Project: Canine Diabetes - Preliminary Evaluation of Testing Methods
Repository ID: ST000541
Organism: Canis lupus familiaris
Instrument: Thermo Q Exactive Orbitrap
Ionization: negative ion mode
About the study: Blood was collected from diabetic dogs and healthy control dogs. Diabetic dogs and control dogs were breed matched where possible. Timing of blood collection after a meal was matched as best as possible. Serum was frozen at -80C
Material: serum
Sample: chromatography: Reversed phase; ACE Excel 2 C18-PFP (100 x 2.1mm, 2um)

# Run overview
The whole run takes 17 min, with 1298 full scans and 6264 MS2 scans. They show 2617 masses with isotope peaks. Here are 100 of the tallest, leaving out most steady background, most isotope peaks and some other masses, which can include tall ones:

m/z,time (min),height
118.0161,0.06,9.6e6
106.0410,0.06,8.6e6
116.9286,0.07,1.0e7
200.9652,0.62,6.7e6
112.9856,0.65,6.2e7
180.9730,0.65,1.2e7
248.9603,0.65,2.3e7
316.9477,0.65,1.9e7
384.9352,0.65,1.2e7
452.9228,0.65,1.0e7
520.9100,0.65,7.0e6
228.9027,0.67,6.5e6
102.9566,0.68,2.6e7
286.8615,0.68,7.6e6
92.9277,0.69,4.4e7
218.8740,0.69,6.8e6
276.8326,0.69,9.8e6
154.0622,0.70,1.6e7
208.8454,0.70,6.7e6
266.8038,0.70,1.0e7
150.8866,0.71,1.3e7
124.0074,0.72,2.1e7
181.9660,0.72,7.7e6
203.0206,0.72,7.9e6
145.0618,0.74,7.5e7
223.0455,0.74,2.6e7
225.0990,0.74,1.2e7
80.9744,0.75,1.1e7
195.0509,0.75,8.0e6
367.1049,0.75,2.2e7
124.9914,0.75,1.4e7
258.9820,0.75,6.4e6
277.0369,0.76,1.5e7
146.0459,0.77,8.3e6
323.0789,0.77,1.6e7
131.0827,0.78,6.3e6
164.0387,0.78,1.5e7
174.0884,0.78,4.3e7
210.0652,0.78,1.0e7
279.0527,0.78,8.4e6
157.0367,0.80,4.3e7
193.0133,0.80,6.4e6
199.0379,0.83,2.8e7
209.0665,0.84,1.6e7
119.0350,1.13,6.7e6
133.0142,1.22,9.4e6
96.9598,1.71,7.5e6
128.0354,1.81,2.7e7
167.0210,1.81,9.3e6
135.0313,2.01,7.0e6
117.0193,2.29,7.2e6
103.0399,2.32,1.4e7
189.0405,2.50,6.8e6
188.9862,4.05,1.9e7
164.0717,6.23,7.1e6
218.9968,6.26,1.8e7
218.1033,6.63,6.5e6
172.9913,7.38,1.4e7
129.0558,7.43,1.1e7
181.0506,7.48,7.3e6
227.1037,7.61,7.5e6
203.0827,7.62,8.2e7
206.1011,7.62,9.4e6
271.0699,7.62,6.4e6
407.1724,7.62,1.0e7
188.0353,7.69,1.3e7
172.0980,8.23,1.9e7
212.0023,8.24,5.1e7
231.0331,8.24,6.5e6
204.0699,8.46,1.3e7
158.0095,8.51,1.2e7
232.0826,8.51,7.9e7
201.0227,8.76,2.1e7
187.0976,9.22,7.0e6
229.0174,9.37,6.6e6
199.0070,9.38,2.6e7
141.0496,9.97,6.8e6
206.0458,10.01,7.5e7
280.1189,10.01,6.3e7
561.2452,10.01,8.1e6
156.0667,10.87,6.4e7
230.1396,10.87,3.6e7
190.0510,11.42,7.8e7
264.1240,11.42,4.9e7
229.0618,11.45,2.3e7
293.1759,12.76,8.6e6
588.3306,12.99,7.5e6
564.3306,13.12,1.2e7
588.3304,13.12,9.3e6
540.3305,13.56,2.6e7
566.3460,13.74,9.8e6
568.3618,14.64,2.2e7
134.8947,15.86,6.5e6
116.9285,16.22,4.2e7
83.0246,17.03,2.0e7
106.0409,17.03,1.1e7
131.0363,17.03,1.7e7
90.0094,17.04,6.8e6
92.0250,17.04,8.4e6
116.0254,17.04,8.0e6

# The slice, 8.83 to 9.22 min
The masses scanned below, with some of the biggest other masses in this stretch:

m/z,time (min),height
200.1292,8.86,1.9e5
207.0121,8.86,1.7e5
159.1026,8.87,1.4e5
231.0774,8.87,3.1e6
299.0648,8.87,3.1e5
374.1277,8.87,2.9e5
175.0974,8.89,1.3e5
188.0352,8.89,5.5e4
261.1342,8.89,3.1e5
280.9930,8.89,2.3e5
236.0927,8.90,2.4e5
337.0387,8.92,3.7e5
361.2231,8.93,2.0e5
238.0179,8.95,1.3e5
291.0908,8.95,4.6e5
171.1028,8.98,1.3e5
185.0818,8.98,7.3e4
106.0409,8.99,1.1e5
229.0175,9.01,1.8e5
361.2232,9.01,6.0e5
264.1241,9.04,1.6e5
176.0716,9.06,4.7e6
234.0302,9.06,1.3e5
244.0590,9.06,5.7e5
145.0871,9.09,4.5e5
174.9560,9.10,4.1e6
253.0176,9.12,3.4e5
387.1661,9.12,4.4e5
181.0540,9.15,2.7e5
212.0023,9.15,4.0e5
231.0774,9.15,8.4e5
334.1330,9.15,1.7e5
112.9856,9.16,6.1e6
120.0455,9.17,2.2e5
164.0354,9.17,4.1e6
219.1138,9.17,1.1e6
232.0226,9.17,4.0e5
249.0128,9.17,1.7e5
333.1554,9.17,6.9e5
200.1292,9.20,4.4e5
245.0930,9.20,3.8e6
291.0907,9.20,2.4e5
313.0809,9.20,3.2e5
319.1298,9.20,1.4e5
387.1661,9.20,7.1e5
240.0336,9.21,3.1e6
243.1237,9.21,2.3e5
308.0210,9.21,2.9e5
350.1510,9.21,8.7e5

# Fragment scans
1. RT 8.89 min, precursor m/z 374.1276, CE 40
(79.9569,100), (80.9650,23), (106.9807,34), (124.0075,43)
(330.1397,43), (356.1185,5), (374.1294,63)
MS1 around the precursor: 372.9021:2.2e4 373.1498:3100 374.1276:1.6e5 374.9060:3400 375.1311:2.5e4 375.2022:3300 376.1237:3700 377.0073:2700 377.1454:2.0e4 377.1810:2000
Likely formula C16H25NO7S ([M-H]-, ion C16H24NO7S-). Class: Fatty Acyls.
Peak formulas, by exact mass:
80.9650 HO3S-
106.9807 C2H3O3S-
124.0075 C2H6NO3S-
374.1294 precursor

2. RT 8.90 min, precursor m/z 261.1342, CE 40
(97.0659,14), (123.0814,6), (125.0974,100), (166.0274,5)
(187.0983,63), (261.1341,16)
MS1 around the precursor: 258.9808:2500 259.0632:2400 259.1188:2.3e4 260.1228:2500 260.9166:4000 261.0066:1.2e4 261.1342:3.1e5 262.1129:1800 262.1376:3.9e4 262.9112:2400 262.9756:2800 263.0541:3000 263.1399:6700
Composition C12H21O6-; not identified further.
Peak formulas, by exact mass:
97.0659 C6H9O- (C6H12O5 lost)
123.0814 C8H11O- (C4H10O5 lost)
125.0974 C8H13O- (C4H8O5 lost)
187.0983 C9H15O4- (C3H6O2 lost)
261.1341 precursor

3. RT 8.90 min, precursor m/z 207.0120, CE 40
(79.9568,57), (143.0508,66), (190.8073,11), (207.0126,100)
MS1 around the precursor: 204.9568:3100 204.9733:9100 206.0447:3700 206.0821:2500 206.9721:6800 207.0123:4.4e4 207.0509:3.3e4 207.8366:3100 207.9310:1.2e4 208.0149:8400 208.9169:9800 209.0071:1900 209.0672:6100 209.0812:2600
Likely formula C10H8O3S ([M-H]-, ion C10H7O3S-).
Peak formulas, by exact mass:
143.0508 C10H7O- (O2S lost)
207.0126 precursor

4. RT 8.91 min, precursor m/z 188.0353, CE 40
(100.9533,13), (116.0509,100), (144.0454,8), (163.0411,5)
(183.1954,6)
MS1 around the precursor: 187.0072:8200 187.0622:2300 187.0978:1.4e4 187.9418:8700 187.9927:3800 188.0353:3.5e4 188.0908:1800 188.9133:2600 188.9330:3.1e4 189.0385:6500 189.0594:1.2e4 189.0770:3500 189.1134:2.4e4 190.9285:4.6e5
Likely formula C10H7NO3 ([M-H]-, ion C10H6NO3-).
Chance of each structure for C10H7NO3 [M-H]-:
3-Indoleglyoxylic acid, O=C(O)C(=O)c1c[nH]c2ccccc12: 37%
O=C(O)c1cc2ccccc2[nH]c1=O: 10%
not listed: 53%
Peak formulas, by exact mass:
116.0509 C8H6N- (C2O3 lost)
144.0454 C9H6NO- (CO2 lost)

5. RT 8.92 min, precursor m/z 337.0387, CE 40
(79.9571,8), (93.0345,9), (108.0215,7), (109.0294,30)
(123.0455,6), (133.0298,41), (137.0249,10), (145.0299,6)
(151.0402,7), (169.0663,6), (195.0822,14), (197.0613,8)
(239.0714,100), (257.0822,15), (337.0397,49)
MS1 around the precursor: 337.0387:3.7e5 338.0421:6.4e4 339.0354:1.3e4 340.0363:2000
Likely formula C15H14O7S ([M-H]-, ion C15H13O7S-).
Peak formulas, by exact mass:
93.0345 C6H5O-
109.0294 C6H5O2-
123.0455 C7H7O2-
133.0298 C8H5O2-
137.0249 C7H5O3-
145.0299 C9H5O2- (C6H8O5S lost)
151.0402 C8H7O3- (C7H6O4S lost)
169.0663 C12H9O- (C3H4O6S lost)
195.0822 C14H11O- (CH2O6S lost)
197.0613 C13H9O2- (C2H4O5S lost)
239.0714 C15H11O3- (H2O4S lost)
257.0822 C15H13O4- (SO3 lost)
337.0397 precursor

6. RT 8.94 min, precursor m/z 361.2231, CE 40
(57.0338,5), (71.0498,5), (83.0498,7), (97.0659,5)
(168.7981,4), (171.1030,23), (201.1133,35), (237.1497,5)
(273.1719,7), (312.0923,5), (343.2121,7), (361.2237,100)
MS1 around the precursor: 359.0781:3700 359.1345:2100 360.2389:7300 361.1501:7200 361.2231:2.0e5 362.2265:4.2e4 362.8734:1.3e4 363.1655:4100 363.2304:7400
Likely formula C18H34O7 ([M-H]-, ion C18H33O7-).
Peak formulas, by exact mass:
57.0338 C3H5O-
71.0498 C4H7O-
83.0498 C5H7O-
97.0659 C6H9O-
171.1030 C9H15O3- (C9H18O4 lost)
201.1133 C10H17O4- (C8H16O3 lost)
343.2121 C18H31O6- (H2O lost)
361.2237 precursor

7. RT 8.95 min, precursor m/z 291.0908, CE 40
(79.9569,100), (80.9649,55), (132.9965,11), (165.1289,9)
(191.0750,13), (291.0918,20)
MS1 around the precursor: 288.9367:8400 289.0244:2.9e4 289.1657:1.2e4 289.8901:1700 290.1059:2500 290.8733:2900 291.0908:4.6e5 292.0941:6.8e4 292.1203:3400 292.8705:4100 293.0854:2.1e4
Likely formula C12H20O6S ([M-H]-, ion C12H19O6S-).
Peak formulas, by exact mass:
80.9649 HO3S-
132.9965 C4H5O3S- (C8H14O3 lost)
165.1289 C11H17O- (CH2O5S lost)
191.0750 C8H15O3S- (C4H4O3 lost)
291.0918 precursor

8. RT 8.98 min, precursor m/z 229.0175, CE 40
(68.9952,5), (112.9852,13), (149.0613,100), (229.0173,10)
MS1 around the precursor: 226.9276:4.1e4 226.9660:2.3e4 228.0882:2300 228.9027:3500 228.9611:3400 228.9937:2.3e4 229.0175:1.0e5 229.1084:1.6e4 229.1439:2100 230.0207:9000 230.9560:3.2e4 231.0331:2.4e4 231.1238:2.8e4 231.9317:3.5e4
Tentative composition C9H9O5S-.
Peak formulas, by exact mass:
149.0613 C9H9O2- (SO3 lost)
229.0173 precursor

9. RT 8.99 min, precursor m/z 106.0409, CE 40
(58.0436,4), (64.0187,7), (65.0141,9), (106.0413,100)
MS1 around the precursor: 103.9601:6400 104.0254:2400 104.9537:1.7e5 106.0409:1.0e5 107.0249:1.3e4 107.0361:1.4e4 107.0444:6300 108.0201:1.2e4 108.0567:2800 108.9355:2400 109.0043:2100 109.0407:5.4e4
Likely formula C5H5N3 ([M-H]-, ion C5H4N3-).
Peak formulas, by exact mass:
64.0187 C4H2N- (CH2N2 lost)
65.0141 C3HN2- (C2H3N lost)
106.0413 precursor

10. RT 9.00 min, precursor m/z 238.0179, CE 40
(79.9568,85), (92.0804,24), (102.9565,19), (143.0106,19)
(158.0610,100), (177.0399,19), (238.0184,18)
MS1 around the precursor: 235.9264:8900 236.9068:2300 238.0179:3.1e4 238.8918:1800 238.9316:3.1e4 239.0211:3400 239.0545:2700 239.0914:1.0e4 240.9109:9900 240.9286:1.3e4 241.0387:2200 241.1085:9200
Likely formula C10H9NO4S ([M-H]-, ion C10H8NO4S-).
Chance of each structure for C10H9NO4S [M-H]-:
Nc1c(O)cc(S(=O)(=O)O)c2ccccc12: 49%
not listed: 51%
Peak formulas, by exact mass:
158.0610 C10H8NO- (SO3 lost)
238.0184 precursor

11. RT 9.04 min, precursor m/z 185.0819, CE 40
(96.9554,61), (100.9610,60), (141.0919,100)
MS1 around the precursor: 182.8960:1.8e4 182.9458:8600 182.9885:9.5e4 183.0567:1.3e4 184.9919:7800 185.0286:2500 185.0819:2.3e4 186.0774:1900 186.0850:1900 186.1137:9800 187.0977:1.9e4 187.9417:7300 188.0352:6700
Composition C9H13O4-; not identified further. Much of the strong signal is not assigned to this ion.

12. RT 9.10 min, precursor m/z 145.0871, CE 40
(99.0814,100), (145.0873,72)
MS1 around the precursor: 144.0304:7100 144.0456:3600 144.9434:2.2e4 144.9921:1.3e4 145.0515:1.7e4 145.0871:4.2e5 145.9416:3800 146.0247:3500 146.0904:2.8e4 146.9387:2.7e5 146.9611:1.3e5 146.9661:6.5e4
Composition C7H13O3-; not identified further.
Peak formulas, by exact mass:
99.0814 C6H11O- (CH2O2 lost)
145.0873 precursor

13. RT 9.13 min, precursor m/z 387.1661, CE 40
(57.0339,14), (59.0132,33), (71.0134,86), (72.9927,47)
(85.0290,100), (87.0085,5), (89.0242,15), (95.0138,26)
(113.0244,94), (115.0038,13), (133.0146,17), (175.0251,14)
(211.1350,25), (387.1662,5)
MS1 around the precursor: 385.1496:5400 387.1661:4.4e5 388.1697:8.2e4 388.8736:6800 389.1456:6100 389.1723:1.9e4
Likely formula C18H28O9 ([M-H]-, ion C18H27O9-).
Peak formulas, by exact mass:
57.0339 C3H5O-
59.0132 C2H3O2-
71.0134 C3H3O2-
72.9927 C2HO3-
85.0290 C4H5O2-
87.0085 C3H3O3-
89.0242 C3H5O3-
95.0138 C5H3O2-
113.0244 C5H5O3-
115.0038 C4H3O4-
133.0146 C4H5O5-
175.0251 C6H7O6-
211.1350 C12H19O3- (C6H8O6 lost)
387.1662 precursor

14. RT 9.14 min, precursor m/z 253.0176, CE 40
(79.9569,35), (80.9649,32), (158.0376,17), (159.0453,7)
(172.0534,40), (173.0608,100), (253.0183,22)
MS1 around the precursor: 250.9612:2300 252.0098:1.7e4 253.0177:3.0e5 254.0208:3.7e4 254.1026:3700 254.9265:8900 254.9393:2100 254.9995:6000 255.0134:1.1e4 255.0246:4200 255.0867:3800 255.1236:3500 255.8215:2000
Composition C11H9O5S-; not identified further.
Peak formulas, by exact mass:
80.9649 HO3S- (C11H8O2 lost)
158.0376 C10H6O2-•
159.0453 C10H7O2- (CH2O3S lost)
172.0534 C11H8O2-•
173.0608 C11H9O2- (SO3 lost)
253.0183 precursor

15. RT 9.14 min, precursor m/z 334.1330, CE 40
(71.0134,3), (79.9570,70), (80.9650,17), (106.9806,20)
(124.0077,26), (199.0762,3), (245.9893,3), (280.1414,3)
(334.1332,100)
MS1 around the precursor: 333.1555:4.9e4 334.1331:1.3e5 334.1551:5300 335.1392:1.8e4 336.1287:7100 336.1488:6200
Likely formula C14H25NO6S ([M-H]-, ion C14H24NO6S-).
Peak formulas, by exact mass:
71.0134 C3H3O2-
80.9650 HO3S-
106.9806 C2H3O3S-
124.0077 C2H6NO3S-
199.0762 C13H11O2-
334.1332 precursor

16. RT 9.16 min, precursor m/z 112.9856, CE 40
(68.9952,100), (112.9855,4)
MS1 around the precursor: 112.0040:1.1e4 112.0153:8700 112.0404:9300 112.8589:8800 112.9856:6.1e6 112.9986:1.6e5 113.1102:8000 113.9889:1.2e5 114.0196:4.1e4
Likely Trifluoroacetic acid, O=C(O)C(F)(F)F (C2HF3O2, [M-H]-). A better scan would help confirm this.
Chance of each structure for C2HF3O2 [M-H]-:
Trifluoroacetic acid, O=C(O)C(F)(F)F: 77%
not listed: 23%
Peak formulas, by exact mass:
68.9952 CF3- (CO2 lost)
112.9855 precursor

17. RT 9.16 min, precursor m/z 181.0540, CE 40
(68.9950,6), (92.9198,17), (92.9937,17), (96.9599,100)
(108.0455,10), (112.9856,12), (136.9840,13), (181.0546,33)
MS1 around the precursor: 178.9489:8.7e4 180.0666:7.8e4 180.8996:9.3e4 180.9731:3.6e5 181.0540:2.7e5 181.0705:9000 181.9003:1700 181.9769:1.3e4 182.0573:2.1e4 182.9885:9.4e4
Likely formula C6H14O4S ([M-H]-, ion C6H13O4S-).
Chance of each structure for C6H14O4S [M-H]-:
hexyl hydrogen sulfate, CCCCCCOS(=O)(=O)O: 24%
not listed: 76%
Peak formulas, by exact mass:
96.9599 HO4S- (C6H12 lost)
181.0546 precursor

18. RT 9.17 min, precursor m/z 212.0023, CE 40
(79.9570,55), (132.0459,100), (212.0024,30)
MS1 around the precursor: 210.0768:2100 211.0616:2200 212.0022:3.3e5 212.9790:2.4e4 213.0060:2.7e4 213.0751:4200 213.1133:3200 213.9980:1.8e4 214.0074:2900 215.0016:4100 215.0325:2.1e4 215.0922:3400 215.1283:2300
Tentatively Indoxyl sulfate, O=S(=O)(O)Oc1c[nH]c2ccccc12 (C8H7NO4S, [M-H]-).
Chance of each structure for C8H7NO4S [M-H]-:
Indoxyl sulfate, O=S(=O)(O)Oc1c[nH]c2ccccc12: 64%
O=S(=O)(O)Oc1ccc2[nH]ccc2c1 (in silico): 3%
not listed: 33%
Peak formulas, by exact mass:
132.0459 C8H6NO- (SO3 lost)
212.0024 precursor

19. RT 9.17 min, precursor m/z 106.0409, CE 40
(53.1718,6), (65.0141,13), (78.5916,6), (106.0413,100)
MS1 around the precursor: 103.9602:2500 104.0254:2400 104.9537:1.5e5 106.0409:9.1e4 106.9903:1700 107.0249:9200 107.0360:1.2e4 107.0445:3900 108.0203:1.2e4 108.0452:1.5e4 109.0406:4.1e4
Likely formula C5H5N3 ([M-H]-, ion C5H4N3-). A better scan would help confirm this.
Peak formulas, by exact mass:
65.0141 C3HN2- (C2H3N lost)
106.0413 precursor

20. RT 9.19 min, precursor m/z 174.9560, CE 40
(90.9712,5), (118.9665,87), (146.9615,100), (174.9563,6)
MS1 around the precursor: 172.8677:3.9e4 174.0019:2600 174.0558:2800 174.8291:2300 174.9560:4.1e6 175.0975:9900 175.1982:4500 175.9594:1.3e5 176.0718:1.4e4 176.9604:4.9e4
Probably not a sample metabolite as such: calcium adduct ion, CaC3H3O6-.

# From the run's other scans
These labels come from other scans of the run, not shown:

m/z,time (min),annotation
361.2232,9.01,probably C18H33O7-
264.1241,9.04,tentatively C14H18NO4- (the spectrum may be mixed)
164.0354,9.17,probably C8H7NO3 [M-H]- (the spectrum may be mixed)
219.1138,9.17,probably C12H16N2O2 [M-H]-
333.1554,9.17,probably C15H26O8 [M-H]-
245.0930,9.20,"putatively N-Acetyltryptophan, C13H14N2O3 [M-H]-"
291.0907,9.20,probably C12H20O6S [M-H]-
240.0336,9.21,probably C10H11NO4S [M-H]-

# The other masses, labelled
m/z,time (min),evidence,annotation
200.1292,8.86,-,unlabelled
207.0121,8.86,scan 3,probably C10H8O3S [M-H]-
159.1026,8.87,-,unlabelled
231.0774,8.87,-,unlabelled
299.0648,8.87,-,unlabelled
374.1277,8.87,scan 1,probably C16H25NO7S [M-H]-
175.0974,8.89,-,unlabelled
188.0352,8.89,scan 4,probably C10H7NO3 [M-H]-
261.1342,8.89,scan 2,C12H21O6-
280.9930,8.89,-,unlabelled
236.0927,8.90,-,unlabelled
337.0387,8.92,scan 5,probably C15H14O7S [M-H]-
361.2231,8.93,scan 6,probably C18H34O7 [M-H]-
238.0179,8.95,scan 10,probably C10H9NO4S [M-H]-
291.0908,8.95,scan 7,probably C12H20O6S [M-H]-
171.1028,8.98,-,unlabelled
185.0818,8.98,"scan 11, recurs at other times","probably C9H13O4- (the spectrum may be mixed) (perhaps background, or a peak's tail)"
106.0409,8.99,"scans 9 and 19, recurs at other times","probably C5H5N3 [M-H]- (perhaps background, or a peak's tail)"
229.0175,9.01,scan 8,tentatively C9H9O5S-
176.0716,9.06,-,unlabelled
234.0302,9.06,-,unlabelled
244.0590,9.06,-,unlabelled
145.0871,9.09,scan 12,C7H13O3-
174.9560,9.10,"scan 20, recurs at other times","probably a calcium adduct ion (perhaps background, or a peak's tail)"
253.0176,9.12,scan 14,C11H9O5S-
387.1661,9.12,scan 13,probably C18H28O9 [M-H]-
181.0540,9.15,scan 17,probably C6H14O4S [M-H]-
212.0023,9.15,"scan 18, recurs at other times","tentatively Indoxyl sulfate, C8H7NO4S [M-H]- (perhaps background, or a peak's tail)"
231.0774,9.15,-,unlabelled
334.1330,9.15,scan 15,probably C14H25NO6S [M-H]-
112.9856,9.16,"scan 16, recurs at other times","likely Trifluoroacetic acid, C2HF3O2 [M-H]-, usually a lab contaminant (perhaps background, or a peak's tail)"
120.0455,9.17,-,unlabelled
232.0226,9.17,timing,probably [M-H+HCOONa]- of the molecule that gives 164.0354 (C8H7NO3)
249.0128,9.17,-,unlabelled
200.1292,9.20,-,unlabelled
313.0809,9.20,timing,probably [M-H+HCOONa]- of the molecule that gives 245.0930 (putatively N-Acetyltryptophan)
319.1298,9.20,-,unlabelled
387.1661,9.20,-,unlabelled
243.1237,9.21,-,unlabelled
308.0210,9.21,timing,probably [M-H+HCOONa]- of the molecule that gives 240.0336 (C10H11NO4S)
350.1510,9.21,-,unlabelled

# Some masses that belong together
- At 9.17 min, 2 masses probably come from one molecule, C8H7NO3: 164.0354 [M-H]- and 232.0226 [M-H+HCOONa]-.
- At 9.20 min, 2 masses probably come from one molecule, putatively N-Acetyltryptophan (C13H14N2O3): 245.0930 [M-H]- and 313.0809 [M-H+HCOONa]-.
- At 9.21 min, 2 masses probably come from one molecule, C10H11NO4S: 240.0336 [M-H]- and 308.0210 [M-H+HCOONa]-.